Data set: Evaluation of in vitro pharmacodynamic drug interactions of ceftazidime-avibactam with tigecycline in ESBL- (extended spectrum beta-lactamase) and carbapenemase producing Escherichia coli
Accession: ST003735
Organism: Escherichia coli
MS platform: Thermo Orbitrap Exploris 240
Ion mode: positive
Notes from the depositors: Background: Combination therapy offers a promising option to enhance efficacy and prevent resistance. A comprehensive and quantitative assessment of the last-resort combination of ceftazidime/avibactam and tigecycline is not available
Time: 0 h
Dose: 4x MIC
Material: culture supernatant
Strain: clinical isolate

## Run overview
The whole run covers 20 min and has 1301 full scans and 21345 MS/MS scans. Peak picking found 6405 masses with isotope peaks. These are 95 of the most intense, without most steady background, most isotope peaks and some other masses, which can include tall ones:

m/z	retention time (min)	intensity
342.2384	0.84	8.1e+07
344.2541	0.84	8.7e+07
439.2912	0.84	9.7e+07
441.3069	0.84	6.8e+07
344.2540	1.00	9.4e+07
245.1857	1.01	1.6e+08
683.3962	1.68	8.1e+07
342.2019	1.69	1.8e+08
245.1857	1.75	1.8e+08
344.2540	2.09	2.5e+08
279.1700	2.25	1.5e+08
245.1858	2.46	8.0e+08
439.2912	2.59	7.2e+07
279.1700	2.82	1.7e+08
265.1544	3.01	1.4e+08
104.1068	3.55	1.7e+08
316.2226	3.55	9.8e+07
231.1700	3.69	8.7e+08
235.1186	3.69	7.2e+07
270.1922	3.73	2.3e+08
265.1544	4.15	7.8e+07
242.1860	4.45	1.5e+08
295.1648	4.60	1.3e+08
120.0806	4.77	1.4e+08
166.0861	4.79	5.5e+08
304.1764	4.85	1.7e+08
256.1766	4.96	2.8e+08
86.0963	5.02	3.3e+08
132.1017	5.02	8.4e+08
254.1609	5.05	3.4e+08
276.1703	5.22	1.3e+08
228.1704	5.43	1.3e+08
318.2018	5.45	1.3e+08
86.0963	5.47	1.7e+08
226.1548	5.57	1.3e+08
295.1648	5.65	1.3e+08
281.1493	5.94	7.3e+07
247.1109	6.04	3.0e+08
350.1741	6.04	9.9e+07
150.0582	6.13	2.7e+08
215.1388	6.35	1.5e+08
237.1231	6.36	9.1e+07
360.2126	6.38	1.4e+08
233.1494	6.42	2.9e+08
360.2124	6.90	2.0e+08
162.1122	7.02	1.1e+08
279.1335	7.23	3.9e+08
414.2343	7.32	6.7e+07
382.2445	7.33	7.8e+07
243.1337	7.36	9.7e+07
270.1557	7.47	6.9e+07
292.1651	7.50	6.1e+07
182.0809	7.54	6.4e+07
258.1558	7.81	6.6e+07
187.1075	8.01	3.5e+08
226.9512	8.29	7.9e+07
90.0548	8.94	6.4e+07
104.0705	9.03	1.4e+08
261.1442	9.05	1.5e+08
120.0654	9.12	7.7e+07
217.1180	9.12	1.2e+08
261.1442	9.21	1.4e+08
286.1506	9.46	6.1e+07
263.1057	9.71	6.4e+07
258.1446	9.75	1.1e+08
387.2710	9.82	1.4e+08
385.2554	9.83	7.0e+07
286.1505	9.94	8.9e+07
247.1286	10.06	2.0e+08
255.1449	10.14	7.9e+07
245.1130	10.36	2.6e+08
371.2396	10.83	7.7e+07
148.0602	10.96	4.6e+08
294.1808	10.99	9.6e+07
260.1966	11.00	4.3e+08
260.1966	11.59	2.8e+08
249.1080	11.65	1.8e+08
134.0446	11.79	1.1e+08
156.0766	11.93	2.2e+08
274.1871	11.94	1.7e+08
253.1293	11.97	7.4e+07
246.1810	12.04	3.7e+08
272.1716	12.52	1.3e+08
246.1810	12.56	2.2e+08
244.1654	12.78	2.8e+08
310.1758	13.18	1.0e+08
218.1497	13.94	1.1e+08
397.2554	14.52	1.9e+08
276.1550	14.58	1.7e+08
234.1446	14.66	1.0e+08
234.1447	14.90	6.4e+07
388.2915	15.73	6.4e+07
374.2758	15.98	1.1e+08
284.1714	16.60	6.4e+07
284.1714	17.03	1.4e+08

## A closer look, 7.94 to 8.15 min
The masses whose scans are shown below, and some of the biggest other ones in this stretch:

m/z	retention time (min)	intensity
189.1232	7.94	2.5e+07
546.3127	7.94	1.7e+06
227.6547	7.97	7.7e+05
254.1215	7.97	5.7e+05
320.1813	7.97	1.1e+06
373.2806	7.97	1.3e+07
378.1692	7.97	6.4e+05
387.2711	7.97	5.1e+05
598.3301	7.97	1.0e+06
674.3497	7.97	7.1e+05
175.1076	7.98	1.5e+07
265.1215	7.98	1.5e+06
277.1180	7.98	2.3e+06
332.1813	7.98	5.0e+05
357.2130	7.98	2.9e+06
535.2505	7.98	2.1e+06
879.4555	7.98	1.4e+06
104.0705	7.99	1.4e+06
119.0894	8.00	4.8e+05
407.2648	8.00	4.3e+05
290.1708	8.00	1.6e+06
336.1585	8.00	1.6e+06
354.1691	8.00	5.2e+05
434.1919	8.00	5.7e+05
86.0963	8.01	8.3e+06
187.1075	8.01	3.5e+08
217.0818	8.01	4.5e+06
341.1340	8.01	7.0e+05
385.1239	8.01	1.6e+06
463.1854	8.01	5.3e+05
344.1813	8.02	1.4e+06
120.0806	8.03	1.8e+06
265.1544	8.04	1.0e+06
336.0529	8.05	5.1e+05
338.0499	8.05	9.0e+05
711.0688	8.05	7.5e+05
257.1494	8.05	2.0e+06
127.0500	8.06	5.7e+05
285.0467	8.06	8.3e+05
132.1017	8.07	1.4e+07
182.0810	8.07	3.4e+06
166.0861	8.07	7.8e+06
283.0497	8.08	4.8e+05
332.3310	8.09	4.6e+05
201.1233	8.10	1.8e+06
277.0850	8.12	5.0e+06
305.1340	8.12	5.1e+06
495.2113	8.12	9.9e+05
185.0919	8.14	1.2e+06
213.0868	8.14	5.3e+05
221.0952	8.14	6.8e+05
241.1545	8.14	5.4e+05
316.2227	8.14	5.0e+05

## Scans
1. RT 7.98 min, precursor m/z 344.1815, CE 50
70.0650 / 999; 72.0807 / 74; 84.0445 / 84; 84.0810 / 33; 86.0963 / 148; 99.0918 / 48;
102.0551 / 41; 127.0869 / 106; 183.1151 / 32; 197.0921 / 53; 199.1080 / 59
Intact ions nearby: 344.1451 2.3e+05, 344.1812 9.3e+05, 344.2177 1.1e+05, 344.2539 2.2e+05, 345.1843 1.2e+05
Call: [M+H]+ of C15H25N3O6; a weak lead is Pro-Glu-Val, CC(C)C(NC(=O)C(CCC(=O)O)NC(=O)C1CCCN1)C(=O)O or something close to it.
Fragment ions: 70.0650: C4H8N+ | 72.0807: C4H10N+ | 84.0445: C4H6NO+ | 86.0963: C5H12N+ | 99.0918: C5H11N2+ | 102.0551: C4H8NO2+ | 127.0869: C6H11N2O+ | 197.0921: C9H13N2O3+ | 199.1080: C9H15N2O3+

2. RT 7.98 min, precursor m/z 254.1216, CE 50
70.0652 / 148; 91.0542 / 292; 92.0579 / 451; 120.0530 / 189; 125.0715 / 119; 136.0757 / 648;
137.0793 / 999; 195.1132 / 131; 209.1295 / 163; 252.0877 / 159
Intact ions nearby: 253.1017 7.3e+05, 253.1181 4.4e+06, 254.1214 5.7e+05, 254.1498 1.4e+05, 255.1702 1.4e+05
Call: Ion formula probably C12H17N2O4+. Class: Carboxylic acids and derivatives. What was isolated is the M+1 isotope of that ion.

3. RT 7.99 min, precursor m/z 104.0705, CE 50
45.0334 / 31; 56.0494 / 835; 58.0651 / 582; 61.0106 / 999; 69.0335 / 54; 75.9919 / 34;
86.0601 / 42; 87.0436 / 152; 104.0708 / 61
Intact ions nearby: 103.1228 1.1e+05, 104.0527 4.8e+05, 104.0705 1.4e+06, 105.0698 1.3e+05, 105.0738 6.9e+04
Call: C4H10NO2+; most likely C4H9NO2 as [M+H]+. No structure assigned.
Possible structures for C4H9NO2 [M+H]+ (probability): (3-aminooxetan-3-yl)methanol, NC1(CO)COC1 (0.11) | not listed (0.89)
Fragment ions: 56.0494: C3H6N+ | 58.0651: C3H8N+ | 69.0335: C4H5O+ | 86.0601: C4H8NO+ | 87.0436: C4H7O2+ | 104.0708: C4H10NO2+ (precursor)

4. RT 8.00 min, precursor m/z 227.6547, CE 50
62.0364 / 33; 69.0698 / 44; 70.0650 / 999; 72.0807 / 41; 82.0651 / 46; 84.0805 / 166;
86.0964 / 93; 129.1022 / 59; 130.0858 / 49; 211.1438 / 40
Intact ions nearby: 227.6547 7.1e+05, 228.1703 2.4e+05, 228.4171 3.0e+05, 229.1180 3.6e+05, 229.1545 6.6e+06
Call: No confident match or formula.

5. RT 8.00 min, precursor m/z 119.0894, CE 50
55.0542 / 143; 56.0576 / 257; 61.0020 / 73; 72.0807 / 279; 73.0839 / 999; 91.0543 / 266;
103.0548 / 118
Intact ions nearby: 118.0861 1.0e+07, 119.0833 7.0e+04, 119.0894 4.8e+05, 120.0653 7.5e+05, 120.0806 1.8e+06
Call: Precursor loses CH2O2 to 73.0839.

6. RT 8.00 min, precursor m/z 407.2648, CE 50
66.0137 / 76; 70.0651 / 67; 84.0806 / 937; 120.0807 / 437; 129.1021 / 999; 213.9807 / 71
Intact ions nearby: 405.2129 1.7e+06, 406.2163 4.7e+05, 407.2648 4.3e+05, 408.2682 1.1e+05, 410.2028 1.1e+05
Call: [M+H]+ of C21H34N4O4; a weak lead is Lys-Phe-Leu, CC(C)CC(NC(=O)C(Cc1ccccc1)NC(=O)C(N)CCCCN)C(=O)O or something close to it.
Possible structures for C21H34N4O4 [M+H]+ (probability): Lys-Phe-Leu, CC(C)CC(NC(=O)C(Cc1ccccc1)NC(=O)C(N)CCCCN)C(=O)O (0.08) | Lys-Phe-Ile, CCC(C)C(NC(=O)C(Cc1ccccc1)NC(=O)C(N)CCCCN)C(=O)O (0.05) | not listed (0.87)
Fragment ions: 70.0651: C4H8N+ | 84.0806: C5H10N+ | 120.0807: C8H10N+ | 129.1021: C6H13N2O+

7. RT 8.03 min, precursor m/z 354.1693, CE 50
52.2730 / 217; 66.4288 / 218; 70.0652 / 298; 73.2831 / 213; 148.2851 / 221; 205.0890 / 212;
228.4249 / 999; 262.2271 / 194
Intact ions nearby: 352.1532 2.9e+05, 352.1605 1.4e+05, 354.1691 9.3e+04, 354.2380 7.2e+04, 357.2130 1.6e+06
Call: Ion formula probably C21H24NO4+. Some main peaks are unassigned, so the spectrum may be mixed.

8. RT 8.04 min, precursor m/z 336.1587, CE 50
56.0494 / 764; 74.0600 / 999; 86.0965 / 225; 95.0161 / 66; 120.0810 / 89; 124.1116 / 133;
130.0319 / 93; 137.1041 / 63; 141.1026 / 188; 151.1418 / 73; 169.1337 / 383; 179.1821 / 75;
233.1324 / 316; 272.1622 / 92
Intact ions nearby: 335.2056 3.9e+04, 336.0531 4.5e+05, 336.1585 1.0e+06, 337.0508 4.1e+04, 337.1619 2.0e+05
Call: C13H26N3O5S+; most likely C13H25N3O5S as [M+H]+. No structure assigned.
Fragment ions: 56.0494: C3H6N+ | 74.0600: C3H8NO+ | 86.0965: C5H12N+ | 95.0161: C2H7O2S+ | 120.0810: C8H10N+ | 124.1116: C8H14N+ | 130.0319: C5H8NOS+ | 141.1026: C7H13N2O+ | 169.1337: C9H17N2O+ | 233.1324: C10H21N2O2S+

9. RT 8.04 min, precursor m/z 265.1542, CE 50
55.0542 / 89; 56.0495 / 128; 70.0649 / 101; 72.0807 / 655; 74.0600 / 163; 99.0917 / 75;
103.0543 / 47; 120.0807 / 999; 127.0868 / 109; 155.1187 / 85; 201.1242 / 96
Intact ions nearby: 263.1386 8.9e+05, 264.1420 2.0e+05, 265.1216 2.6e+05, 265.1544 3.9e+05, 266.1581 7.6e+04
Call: The ion is C14H21N2O3+.
Fragment ions: 55.0542: C4H7+ | 56.0495: C3H6N+ | 70.0649: C4H8N+ | 72.0807: C4H10N+ | 74.0600: C3H8NO+ | 99.0917: C5H11N2+ | 103.0543: C8H7+ | 120.0807: C8H10N+ | 127.0868: C6H11N2O+ | 155.1187: C8H15N2O+ | 201.1242: C9H17N2O3+

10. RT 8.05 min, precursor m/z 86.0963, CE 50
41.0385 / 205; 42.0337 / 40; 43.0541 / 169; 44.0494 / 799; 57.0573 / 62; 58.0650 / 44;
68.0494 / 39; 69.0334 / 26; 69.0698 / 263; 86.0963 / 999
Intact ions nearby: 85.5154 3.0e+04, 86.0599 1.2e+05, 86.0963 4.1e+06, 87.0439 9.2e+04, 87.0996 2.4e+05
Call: The ion is C5H12N+. May be an in-source fragment.
Fragment ions: 41.0385: C3H5+ | 42.0337: C2H4N+ | 43.0541: C3H7+ | 44.0494: C2H6N+ | 58.0650: C3H8N+ | 69.0698: C5H9+ | 86.0963: C5H12N+ (precursor)

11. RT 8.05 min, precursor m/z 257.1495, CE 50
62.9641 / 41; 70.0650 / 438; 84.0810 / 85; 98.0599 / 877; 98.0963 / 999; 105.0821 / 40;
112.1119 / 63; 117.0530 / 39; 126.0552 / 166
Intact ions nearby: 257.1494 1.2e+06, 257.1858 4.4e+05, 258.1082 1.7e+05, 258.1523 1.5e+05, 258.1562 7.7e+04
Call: The ion is C12H21N2O4+.
Possible structures for C12H20N2O4 [M+H]+ (probability): CCC(C)C(NC(=O)C1CCCN1C=O)C(=O)O (in silico) (0.06) | CC(C)CC(NC(=O)C1CCCN1C=O)C(=O)O (in silico) (0.04) | not listed (0.90)
Fragment ions: 70.0650: C4H8N+ | 84.0810: C5H10N+ | 98.0599: C5H8NO+ | 98.0963: C6H12N+ | 112.1119: C7H14N+ | 126.0552: C6H8NO2+

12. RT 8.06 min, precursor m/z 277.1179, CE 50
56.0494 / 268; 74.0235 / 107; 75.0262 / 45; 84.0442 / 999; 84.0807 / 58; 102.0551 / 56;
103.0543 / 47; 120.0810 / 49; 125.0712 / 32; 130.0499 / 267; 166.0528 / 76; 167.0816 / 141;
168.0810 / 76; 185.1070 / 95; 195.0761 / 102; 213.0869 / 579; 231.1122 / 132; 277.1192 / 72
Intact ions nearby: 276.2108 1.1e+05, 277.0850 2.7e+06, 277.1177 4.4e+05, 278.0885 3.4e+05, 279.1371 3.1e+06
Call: The ion is C14H17N2O4+. May be an in-source fragment.
Fragment ions: 56.0494: C3H6N+ | 74.0235: C2H4NO2+ | 84.0442: C4H6NO+ | 84.0807: C5H10N+ | 102.0551: C4H8NO2+ | 103.0543: C8H7+ | 120.0810: C8H10N+ | 130.0499: C5H8NO3+ | 167.0816: C8H11N2O2+ | 168.0810: C12H10N+ | 185.1070: C12H13N2+ | 195.0761: C9H11N2O3+ | 213.0869: C9H13N2O4+ | 231.1122: C13H15N2O2+ | 277.1192: C14H17N2O4+ (precursor)

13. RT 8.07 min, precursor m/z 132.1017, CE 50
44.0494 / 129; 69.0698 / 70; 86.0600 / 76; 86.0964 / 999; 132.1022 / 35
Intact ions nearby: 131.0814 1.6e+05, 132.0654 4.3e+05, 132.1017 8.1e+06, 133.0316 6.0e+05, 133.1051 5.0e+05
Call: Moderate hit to Leucine, CC(C)CC(N)C(=O)O; C6H13NO2 as [M+H]+. The formula is firmer than the structure. Ambiguous: Norleucine (CCCCC(N)C(=O)O) fits too.
Fragment ions: 44.0494: C2H6N+ | 69.0698: C5H9+ | 86.0964: C5H12N+ | 132.1022: C6H14NO2+ (precursor)

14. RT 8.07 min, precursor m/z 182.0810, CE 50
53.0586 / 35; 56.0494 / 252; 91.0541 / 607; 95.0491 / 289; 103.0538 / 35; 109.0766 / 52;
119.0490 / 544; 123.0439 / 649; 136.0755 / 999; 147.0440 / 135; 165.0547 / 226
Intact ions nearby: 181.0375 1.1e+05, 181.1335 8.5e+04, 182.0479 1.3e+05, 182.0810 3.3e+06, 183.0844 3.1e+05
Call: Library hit: Tyrosine; C9H11NO3; [M+H]+; NC(Cc1ccc(O)cc1)C(=O)O.
Fragment ions: 91.0541: C7H7+ | 95.0491: C6H7O+ | 103.0538: C8H7+ | 119.0490: C8H7O+ | 123.0439: C7H7O2+ | 136.0755: C8H10NO+ | 147.0440: C9H7O2+ | 165.0547: C9H9O3+

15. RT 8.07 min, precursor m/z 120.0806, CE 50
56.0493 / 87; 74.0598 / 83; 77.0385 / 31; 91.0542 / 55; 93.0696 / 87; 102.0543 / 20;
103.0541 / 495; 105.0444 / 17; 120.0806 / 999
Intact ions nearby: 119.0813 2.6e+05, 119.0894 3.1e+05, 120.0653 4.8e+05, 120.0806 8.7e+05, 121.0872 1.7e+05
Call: The ion is C8H10N+. May be an in-source fragment.
Fragment ions: 56.0493: C3H6N+ | 77.0385: C6H5+ | 91.0542: C7H7+ | 93.0696: C7H9+ | 103.0541: C8H7+ | 120.0806: C8H10N+ (precursor)

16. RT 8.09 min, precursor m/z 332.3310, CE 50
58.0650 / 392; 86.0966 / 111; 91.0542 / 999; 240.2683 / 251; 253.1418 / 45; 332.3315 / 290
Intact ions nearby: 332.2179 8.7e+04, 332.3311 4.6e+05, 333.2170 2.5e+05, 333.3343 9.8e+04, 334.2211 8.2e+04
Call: The ion is C23H42N+.
Fragment ions: 58.0650: C3H8N+ | 86.0966: C5H12N+ | 91.0542: C7H7+ | 240.2683: C16H34N+ | 332.3315: C23H42N+ (precursor)

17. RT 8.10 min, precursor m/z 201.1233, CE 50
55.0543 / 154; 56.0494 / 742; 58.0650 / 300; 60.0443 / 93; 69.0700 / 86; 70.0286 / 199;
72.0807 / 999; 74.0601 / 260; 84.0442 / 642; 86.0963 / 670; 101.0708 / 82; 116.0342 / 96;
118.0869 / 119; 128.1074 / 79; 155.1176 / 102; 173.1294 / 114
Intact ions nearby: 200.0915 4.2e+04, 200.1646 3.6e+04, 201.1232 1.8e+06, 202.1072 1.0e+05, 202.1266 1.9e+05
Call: The ion is C9H17N2O3+.
Fragment ions: 55.0543: C4H7+ | 56.0494: C3H6N+ | 58.0650: C3H8N+ | 60.0443: C2H6NO+ | 69.0700: C5H9+ | 70.0286: C3H4NO+ | 72.0807: C4H10N+ | 74.0601: C3H8NO+ | 84.0442: C4H6NO+ | 86.0963: C5H12N+ | 101.0708: C4H9N2O+ | 116.0342: C4H6NO3+ | 118.0869: C5H12NO2+ | 128.1074: C7H14NO+ | 155.1176: C8H15N2O+

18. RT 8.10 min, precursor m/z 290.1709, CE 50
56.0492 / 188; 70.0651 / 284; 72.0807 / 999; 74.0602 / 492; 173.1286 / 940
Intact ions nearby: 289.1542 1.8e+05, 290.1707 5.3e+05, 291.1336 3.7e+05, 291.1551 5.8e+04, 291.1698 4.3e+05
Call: C12H24N3O5+; most likely C12H23N3O5 as [M+H]+. No structure assigned.
Possible structures for C12H23N3O5 [M+H]+ (probability): Thr-Val-Ala, CC(NC(=O)C(NC(=O)C(N)C(C)O)C(C)C)C(=O)O (0.13) | Thr-Ala-Val, CC(NC(=O)C(N)C(C)O)C(=O)NC(C(=O)O)C(C)C (0.03) | not listed (0.84)
Fragment ions: 56.0492: C3H6N+ | 70.0651: C4H8N+ | 72.0807: C4H10N+ | 74.0602: C3H8NO+ | 173.1286: C8H17N2O2+

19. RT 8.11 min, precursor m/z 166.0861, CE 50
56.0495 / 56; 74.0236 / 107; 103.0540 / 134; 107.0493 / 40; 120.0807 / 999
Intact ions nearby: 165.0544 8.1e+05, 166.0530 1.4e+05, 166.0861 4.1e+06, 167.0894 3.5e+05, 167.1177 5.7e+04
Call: [M+H]+, C9H11NO2, NC(Cc1ccccc1)C(=O)O, Phenylalanine [level 2].
Fragment ions: 103.0540: C8H7+ | 107.0493: C7H7O+ | 120.0807: C8H10N+

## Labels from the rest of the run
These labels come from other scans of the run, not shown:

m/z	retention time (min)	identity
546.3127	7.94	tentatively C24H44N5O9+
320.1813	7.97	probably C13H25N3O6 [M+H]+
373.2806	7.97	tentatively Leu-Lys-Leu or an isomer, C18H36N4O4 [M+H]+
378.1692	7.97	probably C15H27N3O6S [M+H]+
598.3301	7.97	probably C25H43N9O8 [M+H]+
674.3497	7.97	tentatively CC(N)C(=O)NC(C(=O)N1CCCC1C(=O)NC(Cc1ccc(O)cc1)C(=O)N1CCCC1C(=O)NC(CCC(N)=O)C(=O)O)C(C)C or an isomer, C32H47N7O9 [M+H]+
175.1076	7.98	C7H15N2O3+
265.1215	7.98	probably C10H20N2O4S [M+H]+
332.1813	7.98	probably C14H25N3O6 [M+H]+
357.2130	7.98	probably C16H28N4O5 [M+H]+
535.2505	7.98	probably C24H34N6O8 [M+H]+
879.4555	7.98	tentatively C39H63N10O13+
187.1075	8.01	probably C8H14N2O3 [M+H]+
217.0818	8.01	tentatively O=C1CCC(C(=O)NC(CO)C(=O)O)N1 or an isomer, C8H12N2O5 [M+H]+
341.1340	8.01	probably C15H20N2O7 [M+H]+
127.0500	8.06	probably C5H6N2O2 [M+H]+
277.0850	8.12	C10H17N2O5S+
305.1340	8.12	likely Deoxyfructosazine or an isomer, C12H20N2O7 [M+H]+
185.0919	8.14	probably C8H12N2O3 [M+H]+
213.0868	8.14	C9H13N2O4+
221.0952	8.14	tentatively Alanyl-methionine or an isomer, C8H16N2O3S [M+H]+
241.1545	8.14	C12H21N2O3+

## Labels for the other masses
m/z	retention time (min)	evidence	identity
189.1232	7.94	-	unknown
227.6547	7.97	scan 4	unknown
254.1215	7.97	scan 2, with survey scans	probably an isotope peak of 253.1181
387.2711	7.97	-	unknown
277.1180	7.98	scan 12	C14H17N2O4+
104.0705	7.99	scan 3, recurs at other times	probably C4H9NO2 [M+H]+ (perhaps background, or a peak's tail)
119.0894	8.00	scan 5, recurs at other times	unknown (perhaps background, or a peak's tail)
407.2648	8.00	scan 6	tentatively Lys-Phe-Leu or an isomer, C21H34N4O4 [M+H]+
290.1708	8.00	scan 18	probably C12H23N3O5 [M+H]+
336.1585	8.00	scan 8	probably C13H25N3O5S [M+H]+
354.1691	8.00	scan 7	tentatively C21H24NO4+ (the spectrum may be mixed)
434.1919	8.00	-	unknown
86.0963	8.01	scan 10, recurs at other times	C5H12N+ (perhaps background, or a peak's tail)
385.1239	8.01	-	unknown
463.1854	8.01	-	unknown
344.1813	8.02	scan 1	tentatively Pro-Glu-Val or an isomer, C15H25N3O6 [M+H]+
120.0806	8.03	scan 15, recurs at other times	C8H10N+ (perhaps background, or a peak's tail)
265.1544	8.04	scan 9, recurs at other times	C14H21N2O3+ (perhaps background, or a peak's tail)
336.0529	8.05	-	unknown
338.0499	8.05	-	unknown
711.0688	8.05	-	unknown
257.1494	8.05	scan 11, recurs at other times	C12H21N2O4+ (perhaps background, or a peak's tail)
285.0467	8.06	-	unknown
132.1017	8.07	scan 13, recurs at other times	tentatively Leucine or an isomer, C6H13NO2 [M+H]+ (perhaps background, or a peak's tail)
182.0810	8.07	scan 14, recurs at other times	putatively Tyrosine, C9H11NO3 [M+H]+ (perhaps background, or a peak's tail)
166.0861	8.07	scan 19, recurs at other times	putatively Phenylalanine, C9H11NO2 [M+H]+ (perhaps background, or a peak's tail)
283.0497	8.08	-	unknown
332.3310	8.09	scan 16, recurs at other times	C23H42N+ (perhaps background, or a peak's tail)
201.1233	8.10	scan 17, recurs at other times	C9H17N2O3+ (perhaps background, or a peak's tail)
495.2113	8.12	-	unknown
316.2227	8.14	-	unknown